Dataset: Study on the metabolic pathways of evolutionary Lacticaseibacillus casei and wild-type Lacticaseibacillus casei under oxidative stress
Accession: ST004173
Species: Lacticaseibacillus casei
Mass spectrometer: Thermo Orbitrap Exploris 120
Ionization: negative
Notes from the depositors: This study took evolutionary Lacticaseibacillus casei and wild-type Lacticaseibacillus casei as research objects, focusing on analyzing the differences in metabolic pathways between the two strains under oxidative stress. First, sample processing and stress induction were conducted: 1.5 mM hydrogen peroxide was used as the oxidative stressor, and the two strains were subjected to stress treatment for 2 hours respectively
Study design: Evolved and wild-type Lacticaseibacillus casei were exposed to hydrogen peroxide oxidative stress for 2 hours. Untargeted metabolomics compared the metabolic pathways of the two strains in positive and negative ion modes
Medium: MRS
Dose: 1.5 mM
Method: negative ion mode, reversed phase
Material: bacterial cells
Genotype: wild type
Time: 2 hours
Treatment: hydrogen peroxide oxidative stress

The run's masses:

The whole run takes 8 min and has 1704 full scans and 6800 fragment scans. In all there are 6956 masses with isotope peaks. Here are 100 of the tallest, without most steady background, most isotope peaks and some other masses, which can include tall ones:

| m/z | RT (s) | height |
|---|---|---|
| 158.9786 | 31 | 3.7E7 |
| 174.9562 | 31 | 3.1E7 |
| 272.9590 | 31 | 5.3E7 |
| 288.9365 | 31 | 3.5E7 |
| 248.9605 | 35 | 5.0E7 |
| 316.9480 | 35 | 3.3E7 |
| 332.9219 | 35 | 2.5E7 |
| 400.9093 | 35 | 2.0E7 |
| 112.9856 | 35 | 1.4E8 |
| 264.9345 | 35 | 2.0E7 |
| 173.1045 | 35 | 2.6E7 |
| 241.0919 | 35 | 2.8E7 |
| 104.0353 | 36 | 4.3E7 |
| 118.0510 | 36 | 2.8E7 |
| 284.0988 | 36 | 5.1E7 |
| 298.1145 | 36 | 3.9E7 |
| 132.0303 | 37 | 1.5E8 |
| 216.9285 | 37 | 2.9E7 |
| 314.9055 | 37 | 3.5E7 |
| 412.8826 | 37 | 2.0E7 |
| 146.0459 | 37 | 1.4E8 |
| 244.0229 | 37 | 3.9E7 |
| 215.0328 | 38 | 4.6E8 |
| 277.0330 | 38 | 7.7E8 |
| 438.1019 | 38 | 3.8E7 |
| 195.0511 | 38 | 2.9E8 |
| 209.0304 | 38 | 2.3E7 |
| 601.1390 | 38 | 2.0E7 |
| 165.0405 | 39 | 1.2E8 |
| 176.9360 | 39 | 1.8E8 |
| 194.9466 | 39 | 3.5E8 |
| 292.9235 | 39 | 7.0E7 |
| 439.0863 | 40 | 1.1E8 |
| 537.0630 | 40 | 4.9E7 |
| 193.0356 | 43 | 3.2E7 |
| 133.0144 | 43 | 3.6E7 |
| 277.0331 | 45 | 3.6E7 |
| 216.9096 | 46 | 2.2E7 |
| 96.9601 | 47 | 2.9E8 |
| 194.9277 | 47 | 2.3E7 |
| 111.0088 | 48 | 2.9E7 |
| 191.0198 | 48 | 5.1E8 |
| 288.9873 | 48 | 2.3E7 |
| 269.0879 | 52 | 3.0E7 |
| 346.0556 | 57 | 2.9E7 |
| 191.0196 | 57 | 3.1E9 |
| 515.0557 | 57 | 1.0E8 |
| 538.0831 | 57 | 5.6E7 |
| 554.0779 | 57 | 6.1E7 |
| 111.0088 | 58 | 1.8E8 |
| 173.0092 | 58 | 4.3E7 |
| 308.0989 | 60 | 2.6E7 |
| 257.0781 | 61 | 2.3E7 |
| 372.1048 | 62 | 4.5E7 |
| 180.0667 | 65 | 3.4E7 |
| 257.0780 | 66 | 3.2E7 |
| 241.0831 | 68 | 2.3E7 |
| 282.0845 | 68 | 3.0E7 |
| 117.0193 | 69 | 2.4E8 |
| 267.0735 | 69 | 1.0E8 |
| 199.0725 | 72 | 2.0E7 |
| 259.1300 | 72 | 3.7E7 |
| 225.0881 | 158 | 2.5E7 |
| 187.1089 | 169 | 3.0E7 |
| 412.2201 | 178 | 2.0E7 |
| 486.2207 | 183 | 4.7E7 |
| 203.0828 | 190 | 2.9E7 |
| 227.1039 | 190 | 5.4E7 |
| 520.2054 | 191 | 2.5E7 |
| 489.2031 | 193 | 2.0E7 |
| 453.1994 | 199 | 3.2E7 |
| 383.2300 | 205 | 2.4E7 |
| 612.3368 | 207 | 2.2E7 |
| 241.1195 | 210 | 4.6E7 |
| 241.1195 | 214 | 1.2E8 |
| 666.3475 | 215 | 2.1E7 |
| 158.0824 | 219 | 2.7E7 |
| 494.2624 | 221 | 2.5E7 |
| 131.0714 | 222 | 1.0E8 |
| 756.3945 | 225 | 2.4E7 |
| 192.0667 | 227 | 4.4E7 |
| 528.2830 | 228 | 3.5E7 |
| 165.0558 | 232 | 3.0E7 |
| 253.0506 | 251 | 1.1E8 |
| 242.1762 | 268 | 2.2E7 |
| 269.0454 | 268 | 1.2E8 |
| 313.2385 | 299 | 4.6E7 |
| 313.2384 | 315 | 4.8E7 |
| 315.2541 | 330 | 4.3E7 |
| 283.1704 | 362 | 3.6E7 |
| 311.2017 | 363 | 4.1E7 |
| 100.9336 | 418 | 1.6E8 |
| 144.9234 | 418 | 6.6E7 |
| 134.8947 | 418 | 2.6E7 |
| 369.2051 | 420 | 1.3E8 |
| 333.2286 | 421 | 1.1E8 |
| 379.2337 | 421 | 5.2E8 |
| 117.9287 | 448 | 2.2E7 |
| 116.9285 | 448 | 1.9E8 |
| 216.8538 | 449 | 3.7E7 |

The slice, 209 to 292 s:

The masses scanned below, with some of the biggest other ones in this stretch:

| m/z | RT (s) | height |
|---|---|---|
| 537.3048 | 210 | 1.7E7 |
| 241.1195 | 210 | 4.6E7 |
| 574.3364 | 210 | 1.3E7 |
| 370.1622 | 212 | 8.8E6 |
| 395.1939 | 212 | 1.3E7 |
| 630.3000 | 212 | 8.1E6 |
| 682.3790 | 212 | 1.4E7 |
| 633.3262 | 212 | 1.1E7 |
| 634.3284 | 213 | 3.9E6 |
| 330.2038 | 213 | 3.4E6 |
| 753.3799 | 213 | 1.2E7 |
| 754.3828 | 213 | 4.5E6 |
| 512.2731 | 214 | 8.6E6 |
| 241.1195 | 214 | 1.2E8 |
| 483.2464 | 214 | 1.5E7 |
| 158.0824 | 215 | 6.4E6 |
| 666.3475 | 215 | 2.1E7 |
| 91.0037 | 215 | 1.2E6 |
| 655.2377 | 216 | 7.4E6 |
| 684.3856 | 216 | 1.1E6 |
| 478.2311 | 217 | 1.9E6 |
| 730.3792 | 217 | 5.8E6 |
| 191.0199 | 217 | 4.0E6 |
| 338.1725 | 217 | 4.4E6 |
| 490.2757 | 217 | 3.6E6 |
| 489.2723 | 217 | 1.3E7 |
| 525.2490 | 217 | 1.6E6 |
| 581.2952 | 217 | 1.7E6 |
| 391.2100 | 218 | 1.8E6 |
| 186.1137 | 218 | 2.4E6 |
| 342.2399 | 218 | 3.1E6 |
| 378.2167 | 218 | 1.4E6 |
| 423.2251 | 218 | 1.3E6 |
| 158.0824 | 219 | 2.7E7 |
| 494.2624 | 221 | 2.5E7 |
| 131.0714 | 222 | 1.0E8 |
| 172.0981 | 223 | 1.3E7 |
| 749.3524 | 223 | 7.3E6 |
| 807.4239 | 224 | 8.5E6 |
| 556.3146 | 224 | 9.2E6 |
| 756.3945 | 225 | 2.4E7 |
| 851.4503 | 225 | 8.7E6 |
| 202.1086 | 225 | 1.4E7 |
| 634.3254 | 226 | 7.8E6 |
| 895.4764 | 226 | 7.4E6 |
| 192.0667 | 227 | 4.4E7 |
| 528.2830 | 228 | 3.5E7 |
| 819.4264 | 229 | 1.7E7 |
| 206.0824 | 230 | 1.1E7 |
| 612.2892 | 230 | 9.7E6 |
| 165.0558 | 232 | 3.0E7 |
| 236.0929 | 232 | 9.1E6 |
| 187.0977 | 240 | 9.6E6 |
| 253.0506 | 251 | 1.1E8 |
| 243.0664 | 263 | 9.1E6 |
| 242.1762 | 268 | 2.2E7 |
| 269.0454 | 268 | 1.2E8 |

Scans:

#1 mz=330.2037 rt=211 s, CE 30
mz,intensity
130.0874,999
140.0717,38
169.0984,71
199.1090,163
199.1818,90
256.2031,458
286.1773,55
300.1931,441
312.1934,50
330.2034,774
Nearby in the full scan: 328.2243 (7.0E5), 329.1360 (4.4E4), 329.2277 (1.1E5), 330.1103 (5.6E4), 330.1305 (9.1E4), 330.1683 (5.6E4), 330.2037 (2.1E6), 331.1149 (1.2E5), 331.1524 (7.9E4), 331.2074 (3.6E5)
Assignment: Likely formula C15H29N3O5 ([M-H]-, ion C15H28N3O5-). Estimated probability 1.00. Class: Carboxylic acids and derivatives.
Annotated peaks:
130.0874 = C6H12NO2-
169.0984 = C8H13N2O2-
199.1090 = C9H15N2O3-
199.1818 = C11H23N2O-
256.2031 = C13H26N3O2- loss of C2H2O3
286.1773 = C13H24N3O4- loss of C2H4O
300.1931 = C14H26N3O4- loss of CH2O
312.1934 = C15H26N3O4- loss of H2O
330.2034 = C15H28N3O5- precursor
Chance of each structure for C15H29N3O5 [M-H]-:
Ser-Leu-Leu, CC(C)CC(NC(=O)C(CC(C)C)NC(=O)C(N)CO)C(=O)O: 0.06
Ser-Ile-Leu, CCC(C)C(NC(=O)C(N)CO)C(=O)NC(CC(C)C)C(=O)O: 0.05
Ser-Ile-Ile, CCC(C)C(NC(=O)C(NC(=O)C(N)CO)C(C)CC)C(=O)O: 0.04
Ser-Leu-Ile, CCC(C)C(NC(=O)C(CC(C)C)NC(=O)C(N)CO)C(=O)O: 0.04
none of these: 0.81

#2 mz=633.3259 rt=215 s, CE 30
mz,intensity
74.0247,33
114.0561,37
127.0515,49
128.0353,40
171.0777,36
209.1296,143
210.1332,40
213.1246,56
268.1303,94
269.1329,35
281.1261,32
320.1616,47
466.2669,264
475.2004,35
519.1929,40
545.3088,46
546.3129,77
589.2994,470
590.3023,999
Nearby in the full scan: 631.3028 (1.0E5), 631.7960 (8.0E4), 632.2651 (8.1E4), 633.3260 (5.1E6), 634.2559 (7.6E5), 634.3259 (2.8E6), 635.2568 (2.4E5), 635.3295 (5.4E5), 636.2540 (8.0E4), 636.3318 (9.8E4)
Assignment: Likely formula C30H46N6O9 ([M-H]-, ion C30H45N6O9-).

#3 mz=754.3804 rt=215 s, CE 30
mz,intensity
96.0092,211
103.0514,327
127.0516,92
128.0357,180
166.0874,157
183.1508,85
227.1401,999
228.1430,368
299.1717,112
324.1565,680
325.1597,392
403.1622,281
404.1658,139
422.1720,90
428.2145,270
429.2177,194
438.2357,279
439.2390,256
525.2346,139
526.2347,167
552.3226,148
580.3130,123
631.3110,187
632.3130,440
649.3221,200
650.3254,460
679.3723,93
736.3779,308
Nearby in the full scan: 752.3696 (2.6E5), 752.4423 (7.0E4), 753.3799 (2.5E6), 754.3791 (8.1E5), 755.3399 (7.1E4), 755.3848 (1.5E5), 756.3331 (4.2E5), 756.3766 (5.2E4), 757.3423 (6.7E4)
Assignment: Likely formula C33H54N8O12 ([M-H]-, ion C33H53N8O12-). The selected precursor is its M+1 isotope peak. Estimated probability 0.81.

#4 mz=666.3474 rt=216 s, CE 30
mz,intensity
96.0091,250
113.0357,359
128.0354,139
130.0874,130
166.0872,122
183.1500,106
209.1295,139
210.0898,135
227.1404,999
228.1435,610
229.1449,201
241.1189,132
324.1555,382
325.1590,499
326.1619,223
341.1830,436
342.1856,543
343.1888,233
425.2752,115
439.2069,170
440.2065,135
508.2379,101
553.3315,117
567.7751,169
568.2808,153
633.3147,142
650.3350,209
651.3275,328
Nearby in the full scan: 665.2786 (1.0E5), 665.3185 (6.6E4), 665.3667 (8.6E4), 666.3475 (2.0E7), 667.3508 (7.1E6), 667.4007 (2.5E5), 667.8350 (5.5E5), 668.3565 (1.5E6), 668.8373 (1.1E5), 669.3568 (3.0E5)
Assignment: Likely formula C30H49N7O10 ([M-H]-, ion C30H48N7O10-). A better scan would help confirm this. Estimated probability 0.92.
Annotated peaks:
96.0091 = C4H2NO2-
113.0357 = C4H5N2O2-
128.0354 = C5H6NO3-
130.0874 = C6H12NO2-
166.0872 = C9H12NO2-
183.1500 = C10H19N2O-
209.1295 = C11H17N2O2-
210.0898 = C11H14O4-•
227.1404 = C11H19N2O3-
241.1189 = C11H17N2O4-
324.1555 = C13H20N6O4-•
325.1590 = C24H21O-
341.1830 = C15H25N4O5-
342.1856 = C24H24NO-
425.2752 = C20H41O9-
439.2069 = C19H29N5O7-•
508.2379 = C18H34N7O10-
633.3147 = C29H43N7O9-•

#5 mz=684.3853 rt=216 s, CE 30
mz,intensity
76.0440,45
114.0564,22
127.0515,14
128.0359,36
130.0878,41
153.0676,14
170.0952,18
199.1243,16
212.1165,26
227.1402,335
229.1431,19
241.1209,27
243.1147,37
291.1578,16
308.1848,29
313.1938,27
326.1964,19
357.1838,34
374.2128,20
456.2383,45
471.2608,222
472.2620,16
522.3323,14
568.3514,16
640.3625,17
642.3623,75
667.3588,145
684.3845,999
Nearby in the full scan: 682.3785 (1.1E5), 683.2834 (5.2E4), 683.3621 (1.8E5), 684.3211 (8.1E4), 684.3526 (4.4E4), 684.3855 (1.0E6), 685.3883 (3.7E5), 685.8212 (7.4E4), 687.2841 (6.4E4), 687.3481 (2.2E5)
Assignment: Tentative composition C31H52N7O10-. The selected precursor is its M+2 isotope peak. Estimated probability 0.55.

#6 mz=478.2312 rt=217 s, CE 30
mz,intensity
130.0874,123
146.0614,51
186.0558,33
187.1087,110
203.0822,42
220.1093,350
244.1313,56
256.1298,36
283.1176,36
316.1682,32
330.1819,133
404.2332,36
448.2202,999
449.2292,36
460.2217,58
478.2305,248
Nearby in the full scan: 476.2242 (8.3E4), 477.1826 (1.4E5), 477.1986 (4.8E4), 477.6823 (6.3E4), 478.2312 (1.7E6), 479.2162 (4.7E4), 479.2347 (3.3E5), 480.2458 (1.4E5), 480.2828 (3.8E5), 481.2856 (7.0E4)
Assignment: Likely formula C22H33N5O7 ([M-H]-, ion C22H32N5O7-). Estimated probability 1.00. Class: Polypeptides.
Annotated peaks:
130.0874 = C6H12NO2-
146.0614 = C9H8NO-
187.1087 = C8H15N2O3-
203.0822 = C11H11N2O2-
220.1093 = C11H14N3O2-
330.1819 = C18H24N3O3-
448.2202 = C21H30N5O6- loss of CH2O
460.2217 = C22H30N5O6- loss of H2O
478.2305 = C22H32N5O7- precursor

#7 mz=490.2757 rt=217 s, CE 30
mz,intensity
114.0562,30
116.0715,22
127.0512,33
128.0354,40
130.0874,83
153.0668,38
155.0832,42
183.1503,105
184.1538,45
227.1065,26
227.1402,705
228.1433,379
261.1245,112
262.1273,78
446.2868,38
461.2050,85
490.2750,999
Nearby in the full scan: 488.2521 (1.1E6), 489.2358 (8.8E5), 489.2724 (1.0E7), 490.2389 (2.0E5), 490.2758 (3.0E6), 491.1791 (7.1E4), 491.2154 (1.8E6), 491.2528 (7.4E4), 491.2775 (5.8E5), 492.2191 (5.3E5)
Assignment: Likely formula C25H38N4O6 ([M-H]-, ion C25H37N4O6-). The selected precursor is its M+1 isotope peak. Estimated probability 0.92.

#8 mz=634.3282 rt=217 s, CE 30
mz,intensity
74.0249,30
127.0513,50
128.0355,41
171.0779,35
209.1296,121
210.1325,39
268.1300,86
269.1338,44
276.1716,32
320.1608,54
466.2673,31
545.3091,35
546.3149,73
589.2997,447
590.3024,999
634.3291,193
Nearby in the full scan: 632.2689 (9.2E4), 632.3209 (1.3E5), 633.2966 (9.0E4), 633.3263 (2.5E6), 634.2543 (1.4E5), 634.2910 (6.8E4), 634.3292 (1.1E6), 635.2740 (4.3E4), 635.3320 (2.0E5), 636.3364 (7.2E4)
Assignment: The ion is C30H45N6O9-. The selected precursor is its M+1 isotope peak.

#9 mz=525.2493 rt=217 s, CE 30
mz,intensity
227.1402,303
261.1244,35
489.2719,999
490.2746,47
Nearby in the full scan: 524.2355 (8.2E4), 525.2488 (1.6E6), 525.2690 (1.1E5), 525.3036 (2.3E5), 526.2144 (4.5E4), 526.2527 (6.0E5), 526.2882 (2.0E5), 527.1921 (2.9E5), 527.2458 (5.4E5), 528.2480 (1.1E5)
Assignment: Likely formula C25H38N4O6 ([M+Cl]-, ion C25H38ClN4O6-). Estimated probability 0.98.
Annotated peaks:
227.1402 = C11H19N2O3-
489.2719 = C25H37N4O6- loss of HCl
Chance of each structure for C25H38N4O6 [M+Cl]-:
tyrosyl-l-valyl-l-prolyl-l-leucine, CC(C)CC(NC(=O)C1CCCN1C(=O)C(NC(=O)C(N)Cc1ccc(O)cc1)C(C)C)C(=O)O: 0.10
CCC(C)C(NC(=O)C1CCCN1C(=O)C(NC(=O)C(N)Cc1ccc(O)cc1)C(C)C)C(=O)O (in silico): 0.05
none of these: 0.85

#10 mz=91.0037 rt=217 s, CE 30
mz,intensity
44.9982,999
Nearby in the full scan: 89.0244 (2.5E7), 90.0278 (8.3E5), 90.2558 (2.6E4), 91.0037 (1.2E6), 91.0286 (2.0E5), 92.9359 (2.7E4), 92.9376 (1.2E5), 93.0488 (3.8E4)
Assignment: The ion is C2H3O4-. A better scan would help confirm this. Estimated probability 0.96.
Annotated peaks:
44.9982 = CHO2- loss of CH2O2

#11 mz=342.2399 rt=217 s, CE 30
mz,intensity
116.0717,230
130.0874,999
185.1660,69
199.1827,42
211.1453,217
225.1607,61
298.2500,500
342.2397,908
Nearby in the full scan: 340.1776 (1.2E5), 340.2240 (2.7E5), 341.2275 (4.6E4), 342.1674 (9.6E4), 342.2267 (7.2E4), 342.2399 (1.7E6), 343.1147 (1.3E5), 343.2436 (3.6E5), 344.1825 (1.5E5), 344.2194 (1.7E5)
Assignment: The ion is C17H32N3O4-. Estimated probability 1.00. Class: Polypeptides.
Annotated peaks:
116.0717 = C5H10NO2-
130.0874 = C6H12NO2-
185.1660 = C10H21N2O-
211.1453 = C11H19N2O2-
225.1607 = C12H21N2O2-
298.2500 = C16H32N3O2- loss of CO2
342.2397 = C17H32N3O4- precursor

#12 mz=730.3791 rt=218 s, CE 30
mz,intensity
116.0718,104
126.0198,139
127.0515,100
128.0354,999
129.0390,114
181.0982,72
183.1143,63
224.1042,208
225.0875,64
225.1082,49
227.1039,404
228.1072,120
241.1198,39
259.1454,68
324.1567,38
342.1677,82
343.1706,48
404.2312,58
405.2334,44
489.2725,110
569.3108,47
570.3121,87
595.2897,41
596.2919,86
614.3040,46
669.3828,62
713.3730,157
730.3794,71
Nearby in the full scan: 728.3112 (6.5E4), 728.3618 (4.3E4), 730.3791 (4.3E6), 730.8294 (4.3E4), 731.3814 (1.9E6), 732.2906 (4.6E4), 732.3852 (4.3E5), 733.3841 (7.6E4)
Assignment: Likely formula C35H53N7O10 ([M-H]-, ion C35H52N7O10-). Estimated probability 0.90. Class: Carboxylic acids and derivatives.
Annotated peaks:
116.0718 = C5H10NO2-
126.0198 = C5H4NO3-
127.0515 = C5H7N2O2-
128.0354 = C5H6NO3-
181.0982 = C9H13N2O2-
183.1143 = C9H15N2O2-
224.1042 = C10H14N3O3-
225.0875 = C10H13N2O4-
227.1039 = C10H15N2O4-
259.1454 = C15H19N2O2-
343.1706 = C24H23O2-
404.2312 = C20H30N5O4-
489.2725 = C25H37N4O6-
730.3794 = C35H52N7O10- precursor

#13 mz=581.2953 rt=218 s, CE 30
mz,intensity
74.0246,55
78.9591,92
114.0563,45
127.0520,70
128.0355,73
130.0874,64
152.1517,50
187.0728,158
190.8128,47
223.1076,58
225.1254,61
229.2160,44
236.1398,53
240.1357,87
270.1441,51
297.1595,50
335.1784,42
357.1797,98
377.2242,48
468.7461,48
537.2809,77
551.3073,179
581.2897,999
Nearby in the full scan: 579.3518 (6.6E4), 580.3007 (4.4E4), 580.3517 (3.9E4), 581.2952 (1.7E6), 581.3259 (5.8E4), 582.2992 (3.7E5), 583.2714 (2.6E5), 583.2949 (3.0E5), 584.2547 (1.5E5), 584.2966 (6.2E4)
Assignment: Fragments with one fitting formula: 130.0874 C6H12NO2-, 128.0355 C5H6NO3-, 114.0563 C5H8NO2-, 74.0246 C2H4NO2-. Commonly read as 74.0246 (glycinate), though other structures fit.

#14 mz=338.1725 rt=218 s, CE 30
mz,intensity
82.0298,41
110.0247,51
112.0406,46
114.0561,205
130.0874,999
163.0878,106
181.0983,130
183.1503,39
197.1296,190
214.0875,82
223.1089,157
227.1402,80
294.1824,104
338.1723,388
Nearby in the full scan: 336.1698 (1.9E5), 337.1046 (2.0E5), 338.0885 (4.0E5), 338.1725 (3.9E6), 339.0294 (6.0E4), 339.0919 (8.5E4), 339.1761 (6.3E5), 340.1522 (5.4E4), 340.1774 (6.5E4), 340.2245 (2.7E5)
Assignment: Likely formula C16H25N3O5 ([M-H]-, ion C16H24N3O5-). Estimated probability 1.00.
Annotated peaks:
82.0298 = C4H4NO-
110.0247 = C5H4NO2-
112.0406 = C5H6NO2-
114.0561 = C5H8NO2-
130.0874 = C6H12NO2-
163.0878 = C9H11N2O-
181.0983 = C9H13N2O2-
197.1296 = C10H17N2O2-
214.0875 = C13H12NO2-
223.1089 = C11H15N2O3-
227.1402 = C11H19N2O3-
294.1824 = C15H24N3O3- loss of CO2
338.1723 = C16H24N3O5- precursor

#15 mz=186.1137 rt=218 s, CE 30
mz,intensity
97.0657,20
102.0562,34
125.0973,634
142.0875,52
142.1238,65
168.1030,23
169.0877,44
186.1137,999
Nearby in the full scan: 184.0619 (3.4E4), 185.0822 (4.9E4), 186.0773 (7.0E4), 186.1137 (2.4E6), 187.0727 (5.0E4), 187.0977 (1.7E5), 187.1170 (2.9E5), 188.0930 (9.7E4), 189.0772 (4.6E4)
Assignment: Tentatively 9-amino-9-oxononanoic acid, NC(=O)CCCCCCCC(=O)O (C9H17NO3, [M-H]-). Estimated probability 0.60.
Annotated peaks:
102.0562 = C4H8NO2- loss of C5H8O
125.0973 = C8H13O- loss of CH3NO2
142.0875 = C7H12NO2- loss of C2H4O
142.1238 = C8H16NO- loss of CO2
169.0877 = C9H13O3- loss of NH3
186.1137 = C9H16NO3- precursor
Chance of each structure for C9H17NO3 [M-H]-:
9-amino-9-oxononanoic acid, NC(=O)CCCCCCCC(=O)O: 0.60
8-amino-2-methyl-8-oxooctanoic acid, CC(CCCCCC(N)=O)C(=O)O: 0.04
none of these: 0.36

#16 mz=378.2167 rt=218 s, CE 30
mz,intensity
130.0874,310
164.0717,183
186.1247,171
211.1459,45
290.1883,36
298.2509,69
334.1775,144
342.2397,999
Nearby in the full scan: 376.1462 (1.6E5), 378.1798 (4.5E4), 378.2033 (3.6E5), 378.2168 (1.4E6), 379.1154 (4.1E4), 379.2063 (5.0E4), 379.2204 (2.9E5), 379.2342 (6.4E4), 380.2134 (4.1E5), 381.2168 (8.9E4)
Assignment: Likely formula C17H33N3O4 ([M+Cl]-, ion C17H33ClN3O4-). Estimated probability 0.97. Class: Polypeptides.
Annotated peaks:
130.0874 = C6H12NO2-
164.0717 = C9H10NO2-
186.1247 = C8H16N3O2-
211.1459 = C11H19N2O2-
298.2509 = C16H32N3O2- loss of CHClO2
342.2397 = C17H32N3O4- loss of HCl

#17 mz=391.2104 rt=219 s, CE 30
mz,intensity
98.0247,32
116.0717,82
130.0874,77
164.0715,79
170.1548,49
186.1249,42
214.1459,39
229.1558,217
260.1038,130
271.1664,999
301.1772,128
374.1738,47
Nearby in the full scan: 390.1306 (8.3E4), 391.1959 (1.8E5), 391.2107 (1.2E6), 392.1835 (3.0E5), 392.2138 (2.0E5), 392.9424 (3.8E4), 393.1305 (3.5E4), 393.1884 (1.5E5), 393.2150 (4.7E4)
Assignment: Fragments with one fitting formula: 130.0874 C6H12NO2-, 116.0717 C5H10NO2-.

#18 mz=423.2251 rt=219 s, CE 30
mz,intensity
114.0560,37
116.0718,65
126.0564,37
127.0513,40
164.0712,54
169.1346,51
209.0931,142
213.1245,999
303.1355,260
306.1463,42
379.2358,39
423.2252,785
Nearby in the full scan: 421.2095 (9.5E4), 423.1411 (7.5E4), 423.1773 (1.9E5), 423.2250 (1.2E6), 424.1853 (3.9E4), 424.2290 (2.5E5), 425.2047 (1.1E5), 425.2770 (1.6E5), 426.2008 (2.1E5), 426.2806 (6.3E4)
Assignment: Likely formula C20H32N4O6 ([M-H]-, ion C20H31N4O6-). Estimated probability 0.99. Class: Polypeptides.
Annotated peaks:
116.0718 = C5H10NO2-
164.0712 = C9H10NO2-
169.1346 = C9H17N2O-
209.0931 = C10H13N2O3-
213.1245 = C10H17N2O3-
303.1355 = C16H19N2O4-
306.1463 = C15H20N3O4-
423.2252 = C20H31N4O6- precursor
Chance of each structure for C20H32N4O6 [M-H]-:
CC(C)C(NC(=O)C1CCCN1C(=O)C(NC(=O)C1CCC(=O)N1)C(C)C)C(=O)O (in silico): 0.15
CCCC(NC(=O)C1CCC(=O)N1)C(=O)N1CCCC1C(=O)NC(C(=O)O)C(C)C (in silico): 0.03
none of these: 0.82

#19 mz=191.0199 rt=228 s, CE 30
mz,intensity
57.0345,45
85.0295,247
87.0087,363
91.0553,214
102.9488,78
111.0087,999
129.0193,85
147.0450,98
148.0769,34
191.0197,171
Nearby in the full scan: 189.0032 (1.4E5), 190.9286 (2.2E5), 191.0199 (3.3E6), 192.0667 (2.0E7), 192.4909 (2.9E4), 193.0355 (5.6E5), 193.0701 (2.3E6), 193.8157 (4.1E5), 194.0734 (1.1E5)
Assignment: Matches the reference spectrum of Citric acid. Formula C6H8O7, ion [M-H]-, structure O=C(O)CC(O)(CC(=O)O)C(=O)O. (Organic acids and derivatives / Carboxylic acids and derivatives).
Annotated peaks:
57.0345 = C3H5O-
85.0295 = C4H5O2-
87.0087 = C3H3O3-
111.0087 = C5H3O3- loss of CH4O4
129.0193 = C5H5O4- loss of CH2O3
191.0197 = C6H7O7- precursor

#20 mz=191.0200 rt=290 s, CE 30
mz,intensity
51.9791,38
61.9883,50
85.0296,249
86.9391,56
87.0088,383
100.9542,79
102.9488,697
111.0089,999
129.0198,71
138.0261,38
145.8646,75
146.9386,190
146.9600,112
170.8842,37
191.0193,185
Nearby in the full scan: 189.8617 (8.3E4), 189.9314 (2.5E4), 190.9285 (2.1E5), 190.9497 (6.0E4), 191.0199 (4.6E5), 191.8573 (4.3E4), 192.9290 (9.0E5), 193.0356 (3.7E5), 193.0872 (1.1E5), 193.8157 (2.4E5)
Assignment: Tentatively Citric acid, O=C(O)CC(O)(CC(=O)O)C(=O)O (C6H8O7, [M-H]-). Estimated probability 0.56. Class: Carboxylic acids and derivatives.
Annotated peaks:
85.0296 = C4H5O2-
87.0088 = C3H3O3-
111.0089 = C5H3O3- loss of CH4O4
129.0198 = C5H5O4- loss of CH2O3
191.0193 = C6H7O7- precursor
Chance of each structure for C6H8O7 [M-H]-:
Citric acid, O=C(O)CC(O)(CC(=O)O)C(=O)O: 0.56
none of these: 0.44

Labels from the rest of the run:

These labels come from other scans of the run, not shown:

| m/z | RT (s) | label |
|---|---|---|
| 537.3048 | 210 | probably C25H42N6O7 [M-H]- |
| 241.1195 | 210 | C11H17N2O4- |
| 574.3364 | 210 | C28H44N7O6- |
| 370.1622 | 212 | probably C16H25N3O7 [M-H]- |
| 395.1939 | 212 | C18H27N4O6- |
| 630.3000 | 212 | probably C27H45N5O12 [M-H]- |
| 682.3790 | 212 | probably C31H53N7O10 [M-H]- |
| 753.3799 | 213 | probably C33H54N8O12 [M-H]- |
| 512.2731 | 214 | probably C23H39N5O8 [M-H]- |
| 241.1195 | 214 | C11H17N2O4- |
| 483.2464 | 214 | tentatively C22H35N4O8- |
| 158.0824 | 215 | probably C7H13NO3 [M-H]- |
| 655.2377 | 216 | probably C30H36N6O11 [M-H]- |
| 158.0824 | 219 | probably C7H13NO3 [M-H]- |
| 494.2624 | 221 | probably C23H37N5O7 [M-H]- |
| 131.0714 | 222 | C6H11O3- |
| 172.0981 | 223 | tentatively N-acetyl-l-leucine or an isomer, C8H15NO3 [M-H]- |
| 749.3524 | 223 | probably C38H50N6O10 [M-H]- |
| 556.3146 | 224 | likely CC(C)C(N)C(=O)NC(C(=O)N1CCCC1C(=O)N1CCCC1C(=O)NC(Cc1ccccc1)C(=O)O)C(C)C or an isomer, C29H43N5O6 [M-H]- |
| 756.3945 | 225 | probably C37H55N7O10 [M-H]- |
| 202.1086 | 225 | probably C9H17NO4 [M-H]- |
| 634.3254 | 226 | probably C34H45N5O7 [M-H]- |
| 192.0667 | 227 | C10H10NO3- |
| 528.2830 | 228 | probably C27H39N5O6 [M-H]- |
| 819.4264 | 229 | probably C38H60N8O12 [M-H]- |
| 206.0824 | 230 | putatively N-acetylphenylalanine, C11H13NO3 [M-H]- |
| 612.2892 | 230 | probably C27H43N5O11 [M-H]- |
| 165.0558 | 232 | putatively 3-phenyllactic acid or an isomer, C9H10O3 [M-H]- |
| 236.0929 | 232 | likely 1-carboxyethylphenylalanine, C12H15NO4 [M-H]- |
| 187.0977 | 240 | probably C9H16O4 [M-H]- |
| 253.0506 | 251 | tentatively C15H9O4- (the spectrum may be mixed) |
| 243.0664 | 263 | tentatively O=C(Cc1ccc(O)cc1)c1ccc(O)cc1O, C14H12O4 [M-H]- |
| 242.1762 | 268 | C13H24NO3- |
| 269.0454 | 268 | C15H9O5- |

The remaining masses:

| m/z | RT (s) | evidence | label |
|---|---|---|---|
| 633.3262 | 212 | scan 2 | probably C30H46N6O9 [M-H]- |
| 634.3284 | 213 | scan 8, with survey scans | probably an isotope peak of 633.3262 |
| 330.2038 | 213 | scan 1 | probably C15H29N3O5 [M-H]- |
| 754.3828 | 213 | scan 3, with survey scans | probably an isotope peak of 753.3799 |
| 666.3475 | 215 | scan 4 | probably C30H49N7O10 [M-H]- |
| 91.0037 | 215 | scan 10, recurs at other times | probably C2H3O4- (perhaps background, or a peak's tail) |
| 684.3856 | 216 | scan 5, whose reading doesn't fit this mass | unassigned |
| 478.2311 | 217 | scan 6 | probably C22H33N5O7 [M-H]- |
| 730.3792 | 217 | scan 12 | probably C35H53N7O10 [M-H]- |
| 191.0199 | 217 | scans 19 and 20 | putatively Citric acid, C6H8O7 [M-H]- |
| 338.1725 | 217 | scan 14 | probably C16H25N3O5 [M-H]- |
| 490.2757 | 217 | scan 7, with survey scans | probably an isotope peak of 489.2723 |
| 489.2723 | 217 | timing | probably [M-H]- of the molecule that gives 525.2490 (C25H38N4O6) |
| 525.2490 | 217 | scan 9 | probably C25H38N4O6 [M+Cl]- |
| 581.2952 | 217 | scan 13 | unassigned |
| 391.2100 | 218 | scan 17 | unassigned |
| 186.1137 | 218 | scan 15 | tentatively 9-amino-9-oxononanoic acid, C9H17NO3 [M-H]- |
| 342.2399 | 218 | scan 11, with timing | probably [M-H]- of the molecule that gives 378.2167 (C17H33N3O4) |
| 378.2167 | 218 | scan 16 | probably C17H33N3O4 [M+Cl]- |
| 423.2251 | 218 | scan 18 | probably C20H32N4O6 [M-H]- |
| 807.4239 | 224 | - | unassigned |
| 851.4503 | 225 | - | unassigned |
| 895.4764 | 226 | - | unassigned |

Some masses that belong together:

- At 217 s, 2 masses probably come from one molecule, C25H38N4O6: 525.2490 [M+Cl]- and 489.2723 [M-H]-.
- At 218 s, 2 masses probably come from one molecule, C17H33N3O4: 378.2167 [M+Cl]- and 342.2399 [M-H]-.